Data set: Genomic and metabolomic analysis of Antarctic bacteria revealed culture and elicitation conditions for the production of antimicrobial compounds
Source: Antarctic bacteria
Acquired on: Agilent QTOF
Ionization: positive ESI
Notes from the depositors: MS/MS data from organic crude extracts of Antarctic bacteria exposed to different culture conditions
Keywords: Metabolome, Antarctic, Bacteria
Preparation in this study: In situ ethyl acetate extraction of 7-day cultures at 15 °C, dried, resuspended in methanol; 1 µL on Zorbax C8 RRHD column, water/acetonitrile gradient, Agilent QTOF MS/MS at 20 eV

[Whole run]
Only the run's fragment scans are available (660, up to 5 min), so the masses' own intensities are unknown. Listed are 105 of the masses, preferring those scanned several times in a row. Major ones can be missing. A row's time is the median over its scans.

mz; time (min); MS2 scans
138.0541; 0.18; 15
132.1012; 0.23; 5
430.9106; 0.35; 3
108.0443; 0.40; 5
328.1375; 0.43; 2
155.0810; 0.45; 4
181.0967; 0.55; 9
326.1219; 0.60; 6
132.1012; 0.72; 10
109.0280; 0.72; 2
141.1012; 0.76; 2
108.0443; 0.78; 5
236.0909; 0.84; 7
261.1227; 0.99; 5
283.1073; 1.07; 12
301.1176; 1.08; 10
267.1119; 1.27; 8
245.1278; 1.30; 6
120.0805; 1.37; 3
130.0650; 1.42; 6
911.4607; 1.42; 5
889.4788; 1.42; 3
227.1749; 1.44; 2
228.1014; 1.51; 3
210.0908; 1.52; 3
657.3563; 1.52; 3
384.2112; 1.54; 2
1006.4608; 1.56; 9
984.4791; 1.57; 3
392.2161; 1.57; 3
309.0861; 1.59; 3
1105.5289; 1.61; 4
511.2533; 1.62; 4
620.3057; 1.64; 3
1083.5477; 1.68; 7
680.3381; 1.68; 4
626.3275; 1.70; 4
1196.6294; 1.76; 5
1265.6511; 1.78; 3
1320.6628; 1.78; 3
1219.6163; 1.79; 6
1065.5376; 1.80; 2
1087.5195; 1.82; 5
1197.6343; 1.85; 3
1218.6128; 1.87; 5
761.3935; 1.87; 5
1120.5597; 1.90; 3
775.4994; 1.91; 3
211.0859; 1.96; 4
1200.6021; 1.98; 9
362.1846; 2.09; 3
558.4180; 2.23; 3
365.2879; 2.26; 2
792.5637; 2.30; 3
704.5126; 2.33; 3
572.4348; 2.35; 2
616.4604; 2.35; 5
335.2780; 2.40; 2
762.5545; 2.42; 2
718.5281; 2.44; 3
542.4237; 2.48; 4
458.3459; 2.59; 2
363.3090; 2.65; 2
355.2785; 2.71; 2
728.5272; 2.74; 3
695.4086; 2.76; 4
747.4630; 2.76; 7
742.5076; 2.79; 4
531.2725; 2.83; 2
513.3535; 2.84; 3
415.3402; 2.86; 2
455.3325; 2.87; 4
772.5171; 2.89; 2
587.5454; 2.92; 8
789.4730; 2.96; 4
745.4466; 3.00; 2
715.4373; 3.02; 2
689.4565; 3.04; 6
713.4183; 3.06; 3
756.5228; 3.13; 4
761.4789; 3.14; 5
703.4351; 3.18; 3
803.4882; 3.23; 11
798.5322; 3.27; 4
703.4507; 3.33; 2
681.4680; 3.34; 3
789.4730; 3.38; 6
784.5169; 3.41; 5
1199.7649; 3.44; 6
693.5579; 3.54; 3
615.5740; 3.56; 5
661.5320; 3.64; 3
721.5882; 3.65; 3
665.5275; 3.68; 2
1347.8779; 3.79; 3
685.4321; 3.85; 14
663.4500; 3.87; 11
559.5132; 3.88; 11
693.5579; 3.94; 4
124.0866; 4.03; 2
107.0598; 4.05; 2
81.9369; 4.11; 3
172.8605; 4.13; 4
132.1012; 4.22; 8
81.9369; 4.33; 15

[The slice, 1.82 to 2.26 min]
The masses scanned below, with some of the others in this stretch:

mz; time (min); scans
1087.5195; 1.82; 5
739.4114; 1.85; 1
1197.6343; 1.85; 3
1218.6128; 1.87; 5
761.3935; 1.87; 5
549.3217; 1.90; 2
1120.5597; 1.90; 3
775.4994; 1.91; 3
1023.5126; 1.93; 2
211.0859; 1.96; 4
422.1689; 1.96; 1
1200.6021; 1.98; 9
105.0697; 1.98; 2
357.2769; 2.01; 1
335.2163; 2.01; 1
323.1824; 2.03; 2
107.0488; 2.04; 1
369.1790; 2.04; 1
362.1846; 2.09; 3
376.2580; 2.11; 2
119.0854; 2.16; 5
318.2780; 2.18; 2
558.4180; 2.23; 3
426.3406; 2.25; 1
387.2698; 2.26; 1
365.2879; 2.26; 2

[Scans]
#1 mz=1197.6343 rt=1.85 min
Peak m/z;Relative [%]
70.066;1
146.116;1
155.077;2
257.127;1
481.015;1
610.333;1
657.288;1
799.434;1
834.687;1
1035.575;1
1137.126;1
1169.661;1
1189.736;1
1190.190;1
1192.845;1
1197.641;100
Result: Neutral losses: C6H10O5 to 1035.575. By mass alone: 70.066 C4H8N+. Often a marker: 70.066 (proline immonium); isomers are possible. Formula: undetermined. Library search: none.

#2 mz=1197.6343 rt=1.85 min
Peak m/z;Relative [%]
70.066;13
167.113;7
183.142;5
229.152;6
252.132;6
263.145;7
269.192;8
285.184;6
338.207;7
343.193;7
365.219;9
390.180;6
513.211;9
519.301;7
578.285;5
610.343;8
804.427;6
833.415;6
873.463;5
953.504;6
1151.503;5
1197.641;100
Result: By mass alone: 70.066 C4H8N+. Often a marker: 70.066 (proline immonium); isomers are possible. Formula: undetermined. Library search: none.

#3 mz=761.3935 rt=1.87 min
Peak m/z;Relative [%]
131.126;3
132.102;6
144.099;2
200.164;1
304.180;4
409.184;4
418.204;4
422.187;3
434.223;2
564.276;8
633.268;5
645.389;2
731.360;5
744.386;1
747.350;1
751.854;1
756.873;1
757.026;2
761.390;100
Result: Tentative composition C37H54N8NaO8+. This ion alone may not settle the call. (p = 0.66).
Assigned peaks:
  132.102 C6H14NO2+
  200.164 C11H22NO2+
  761.390 precursor

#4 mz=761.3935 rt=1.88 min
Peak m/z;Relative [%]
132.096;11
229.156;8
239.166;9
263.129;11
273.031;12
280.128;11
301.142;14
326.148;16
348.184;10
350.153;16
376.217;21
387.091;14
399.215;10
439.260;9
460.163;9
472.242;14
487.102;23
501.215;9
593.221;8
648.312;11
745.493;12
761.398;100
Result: Tentative composition C37H54N8NaO8+. This ion alone may not settle the call. (p = 0.66)

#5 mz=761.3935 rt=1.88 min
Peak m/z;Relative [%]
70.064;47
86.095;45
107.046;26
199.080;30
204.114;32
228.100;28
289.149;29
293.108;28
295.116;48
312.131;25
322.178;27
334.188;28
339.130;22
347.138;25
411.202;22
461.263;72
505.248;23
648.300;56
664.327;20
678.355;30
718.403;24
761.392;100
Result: Tentative composition C37H54N8NaO8+. This ion alone may not settle the call. (p = 0.65).
Assigned peaks:
  70.064 C4H8N+
  86.095 C5H12N+
  761.392 precursor

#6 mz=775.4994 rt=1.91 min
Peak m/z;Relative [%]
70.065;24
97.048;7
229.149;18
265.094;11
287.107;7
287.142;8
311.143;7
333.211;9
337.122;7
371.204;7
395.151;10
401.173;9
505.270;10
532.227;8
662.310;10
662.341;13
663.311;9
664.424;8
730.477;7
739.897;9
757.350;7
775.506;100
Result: Neutral losses: CH3NO to 730.477. By mass alone: 70.065 C4H8N+. Often a marker: 70.065 (proline immonium); isomers are possible. Formula: undetermined. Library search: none.

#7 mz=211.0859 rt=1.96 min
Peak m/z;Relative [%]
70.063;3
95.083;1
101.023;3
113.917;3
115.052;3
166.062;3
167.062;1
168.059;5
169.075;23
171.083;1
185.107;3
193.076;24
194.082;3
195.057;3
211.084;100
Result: [M+H]+ of C13H10N2O, probably 1-acetyl beta carboline, CC(=O)c1nccc2c1[nH]c1ccccc12. (p = 0.70).
Chance of each structure for C13H10N2O [M+H]+:
  1-acetyl beta carboline, CC(=O)c1nccc2c1[nH]c1ccccc12 0.70
  1-(3H-benzo[e]benzimidazol-2-yl)ethanone, CC(=O)c1nc2c(ccc3ccccc32)[nH]1 0.05
  none of these 0.25
Assigned peaks:
  115.052 C9H7+ (loss of C4H4N2O)
  169.075 C11H9N2+ (loss of C2H2O)
  193.076 C13H9N2+ (loss of H2O)
  195.057 C12H7N2O+ (loss of CH4)
  211.084 precursor

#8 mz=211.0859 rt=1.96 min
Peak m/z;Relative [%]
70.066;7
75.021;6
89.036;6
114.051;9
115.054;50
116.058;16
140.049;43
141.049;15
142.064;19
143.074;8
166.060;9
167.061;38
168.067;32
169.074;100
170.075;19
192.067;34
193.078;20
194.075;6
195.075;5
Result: [M+H]+ of C13H10N2O; a weak lead is 1-acetyl beta carboline, CC(=O)c1nccc2c1[nH]c1ccccc12 or something close to it. This scan alone may not settle the call. (p = 0.54).
Chance of each structure for C13H10N2O [M+H]+:
  1-acetyl beta carboline, CC(=O)c1nccc2c1[nH]c1ccccc12 0.43
  1-(1H-perimidin-2-yl)ethanone, CC(=O)C1=Nc2cccc3cccc(c23)N1 0.05
  1-(9H-pyrido[3,4-b]indol-4-yl)ethanone, CC(=O)c1cncc2[nH]c3ccccc3c12 0.03
  none of these 0.49
Assigned peaks:
  115.054 C9H7+ (loss of C4H4N2O)
  140.049 C10H6N+ (loss of C3H5NO)
  142.064 C10H8N+ (loss of C3H3NO)
  167.061 C11H7N2+ (loss of C2H4O)
  169.074 C11H9N2+ (loss of C2H2O)

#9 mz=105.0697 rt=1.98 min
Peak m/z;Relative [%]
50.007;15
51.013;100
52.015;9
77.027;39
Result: Tentative composition C8H9+. This scan alone may not settle the call. Much of the strong signal is not assigned to this ion.

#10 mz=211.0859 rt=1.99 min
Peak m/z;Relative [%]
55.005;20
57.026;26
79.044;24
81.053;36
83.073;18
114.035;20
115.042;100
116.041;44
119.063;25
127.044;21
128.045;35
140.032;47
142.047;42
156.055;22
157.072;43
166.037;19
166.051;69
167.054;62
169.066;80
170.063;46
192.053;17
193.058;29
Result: Tentative composition C13H11N2O+. This scan alone may not settle the call. Much of the strong signal is not assigned to this ion.

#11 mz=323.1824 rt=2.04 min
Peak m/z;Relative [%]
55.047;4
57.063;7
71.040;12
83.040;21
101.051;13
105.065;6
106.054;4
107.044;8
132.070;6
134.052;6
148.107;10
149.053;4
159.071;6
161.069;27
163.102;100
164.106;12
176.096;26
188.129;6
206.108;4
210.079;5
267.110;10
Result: Tentative composition C16H28NaO5+. The call may need more than this one scan. Much of the strong signal is not assigned to this ion.

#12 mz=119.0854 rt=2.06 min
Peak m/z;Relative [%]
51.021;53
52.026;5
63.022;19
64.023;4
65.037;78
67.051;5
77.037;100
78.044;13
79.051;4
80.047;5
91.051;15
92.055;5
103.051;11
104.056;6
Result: Composition C9H11+; not identified further. This scan alone may not settle the call. Much of the strong signal is not assigned to this ion.

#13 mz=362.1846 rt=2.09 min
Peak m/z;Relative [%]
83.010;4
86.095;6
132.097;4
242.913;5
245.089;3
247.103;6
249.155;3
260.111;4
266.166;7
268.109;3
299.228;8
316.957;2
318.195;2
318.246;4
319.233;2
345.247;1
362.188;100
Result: Neutral losses: CO2 to 318.195. By mass alone: 86.095 C5H12N+. Often a marker: 86.095 (leucine or isoleucine immonium); isomers are possible. Formula: undetermined. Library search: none.

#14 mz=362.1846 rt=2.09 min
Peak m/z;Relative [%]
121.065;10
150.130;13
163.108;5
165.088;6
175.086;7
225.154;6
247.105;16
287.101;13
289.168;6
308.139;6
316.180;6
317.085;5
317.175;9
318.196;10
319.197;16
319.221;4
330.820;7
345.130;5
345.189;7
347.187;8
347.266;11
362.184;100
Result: Neutral losses: CO2 to 318.196, CH2O2 to 316.180. Formula: undetermined. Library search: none.

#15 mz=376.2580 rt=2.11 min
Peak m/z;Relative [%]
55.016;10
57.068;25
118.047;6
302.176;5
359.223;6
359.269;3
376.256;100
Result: Tentatively CC(C)(C)C(=O)Nc1cc(NC(=O)C(C)(C)C)cc(NC(=O)C(C)(C)C)c1 (C21H33N3O3, [M+H]+). This scan alone may not settle the call. (p = 0.60).
Chance of each structure for C21H33N3O3 [M+H]+:
  CC(C)(C)C(=O)Nc1cc(NC(=O)C(C)(C)C)cc(NC(=O)C(C)(C)C)c1 0.60
  none of these 0.40
Assigned peaks:
  57.068 C4H9+
  302.176 C18H24NO3+ (loss of C3H10N2)
  376.256 precursor

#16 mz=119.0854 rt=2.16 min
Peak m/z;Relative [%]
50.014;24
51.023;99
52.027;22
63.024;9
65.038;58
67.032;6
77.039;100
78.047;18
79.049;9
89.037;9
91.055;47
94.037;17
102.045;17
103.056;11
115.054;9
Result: Composition C9H11+; not identified further. (p = 0.99).
Assigned peaks:
  51.023 C4H3+ (loss of C5H8)
  63.024 C5H3+ (loss of C4H8)
  65.038 C5H5+ (loss of C4H6)
  77.039 C6H5+ (loss of C3H6)
  89.037 C7H5+ (loss of C2H6)
  91.055 C7H7+ (loss of C2H4)

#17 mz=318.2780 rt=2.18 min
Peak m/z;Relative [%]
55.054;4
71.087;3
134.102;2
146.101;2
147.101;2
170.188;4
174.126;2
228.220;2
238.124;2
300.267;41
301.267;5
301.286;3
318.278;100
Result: Tentative composition C21H36NO+. This scan alone may not settle the call. (p = 0.83).
Assigned peaks:
  55.054 C4H7+
  71.087 C5H11+
  174.126 C12H16N+
  300.267 C21H34N+ (loss of H2O)
  318.278 precursor

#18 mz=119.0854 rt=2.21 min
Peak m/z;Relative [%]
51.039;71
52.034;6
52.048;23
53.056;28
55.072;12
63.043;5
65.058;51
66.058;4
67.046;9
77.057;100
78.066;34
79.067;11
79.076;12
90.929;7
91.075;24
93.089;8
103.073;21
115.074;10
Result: Tentative composition C9H11+. This scan alone may not settle the call. Much of the strong signal is not assigned to this ion.

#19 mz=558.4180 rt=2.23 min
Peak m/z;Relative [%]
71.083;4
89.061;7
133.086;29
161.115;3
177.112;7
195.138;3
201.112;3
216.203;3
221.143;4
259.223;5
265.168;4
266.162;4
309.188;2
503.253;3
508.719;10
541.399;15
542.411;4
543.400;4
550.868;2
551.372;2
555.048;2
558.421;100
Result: Ion C27H60NO10+, likely [M+NH4]+ of C27H56O10; structure open.

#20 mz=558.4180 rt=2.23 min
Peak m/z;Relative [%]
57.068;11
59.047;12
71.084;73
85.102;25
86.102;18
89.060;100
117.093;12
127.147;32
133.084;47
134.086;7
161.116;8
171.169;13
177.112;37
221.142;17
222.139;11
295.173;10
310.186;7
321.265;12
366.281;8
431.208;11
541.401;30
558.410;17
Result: Ion C27H60NO10+, likely [M+NH4]+ of C27H56O10; structure open. (p = 0.94). Class: Organooxygen compounds.
Chance of each structure for C27H56O10 [M+NH4]+:
  CCCCCCCCCOCCOCCOCCOCCOCCOCCOCCOCCOCCO 0.44
  none of these 0.56
Assigned peaks:
  71.084 C5H11+
  85.102 C6H13+
  89.060 C4H9O2+
  127.147 C9H19+
  133.084 C6H13O3+
  161.116 C8H17O3+
  177.112 C8H17O4+
  295.173 C13H27O7+
  321.265 C17H37O5+
  366.281 C18H40NO6+

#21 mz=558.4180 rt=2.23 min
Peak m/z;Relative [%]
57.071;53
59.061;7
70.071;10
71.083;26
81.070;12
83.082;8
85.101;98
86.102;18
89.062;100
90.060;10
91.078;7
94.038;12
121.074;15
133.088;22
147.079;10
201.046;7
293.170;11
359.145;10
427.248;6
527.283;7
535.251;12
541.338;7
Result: Tentative composition C27H60NO10+. (p = 0.75).
Assigned peaks:
  57.071 C4H9+
  81.070 C6H9+
  85.101 C6H13+
  147.079 C10H11O+

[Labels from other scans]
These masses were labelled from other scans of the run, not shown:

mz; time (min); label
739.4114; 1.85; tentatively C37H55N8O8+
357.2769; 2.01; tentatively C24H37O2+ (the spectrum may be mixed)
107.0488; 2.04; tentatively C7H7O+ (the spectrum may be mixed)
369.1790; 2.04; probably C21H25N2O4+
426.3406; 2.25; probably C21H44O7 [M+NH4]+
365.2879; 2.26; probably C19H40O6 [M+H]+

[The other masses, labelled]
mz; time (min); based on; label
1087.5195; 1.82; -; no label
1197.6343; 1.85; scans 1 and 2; no label
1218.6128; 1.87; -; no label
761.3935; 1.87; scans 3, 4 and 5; tentatively C37H54N8NaO8+
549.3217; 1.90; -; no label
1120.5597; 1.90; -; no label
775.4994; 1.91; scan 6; no label
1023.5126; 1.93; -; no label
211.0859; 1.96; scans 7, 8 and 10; likely 1-acetyl beta carboline, C13H10N2O [M+H]+
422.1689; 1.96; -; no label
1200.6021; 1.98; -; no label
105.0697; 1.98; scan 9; tentatively C8H9+ (the spectrum may be mixed)
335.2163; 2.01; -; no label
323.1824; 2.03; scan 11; tentatively C16H28NaO5+ (the spectrum may be mixed)
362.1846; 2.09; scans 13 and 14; no label
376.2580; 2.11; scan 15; tentatively CC(C)(C)C(=O)Nc1cc(NC(=O)C(C)(C)C)cc(NC(=O)C(C)(C)C)c1, C21H33N3O3 [M+H]+, usually a lab contaminant
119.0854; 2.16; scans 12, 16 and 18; probably C9H11+ (the spectrum may be mixed)
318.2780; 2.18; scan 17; tentatively C21H36NO+
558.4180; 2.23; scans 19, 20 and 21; probably C27H56O10 [M+NH4]+
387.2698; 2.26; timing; probably [M+Na]+ of the molecule that gives 365.2879 (C19H40O6)

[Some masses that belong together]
- At 2.26 min, 2 masses probably come from one molecule, C19H40O6: 365.2879 [M+H]+ and 387.2698 [M+Na]+.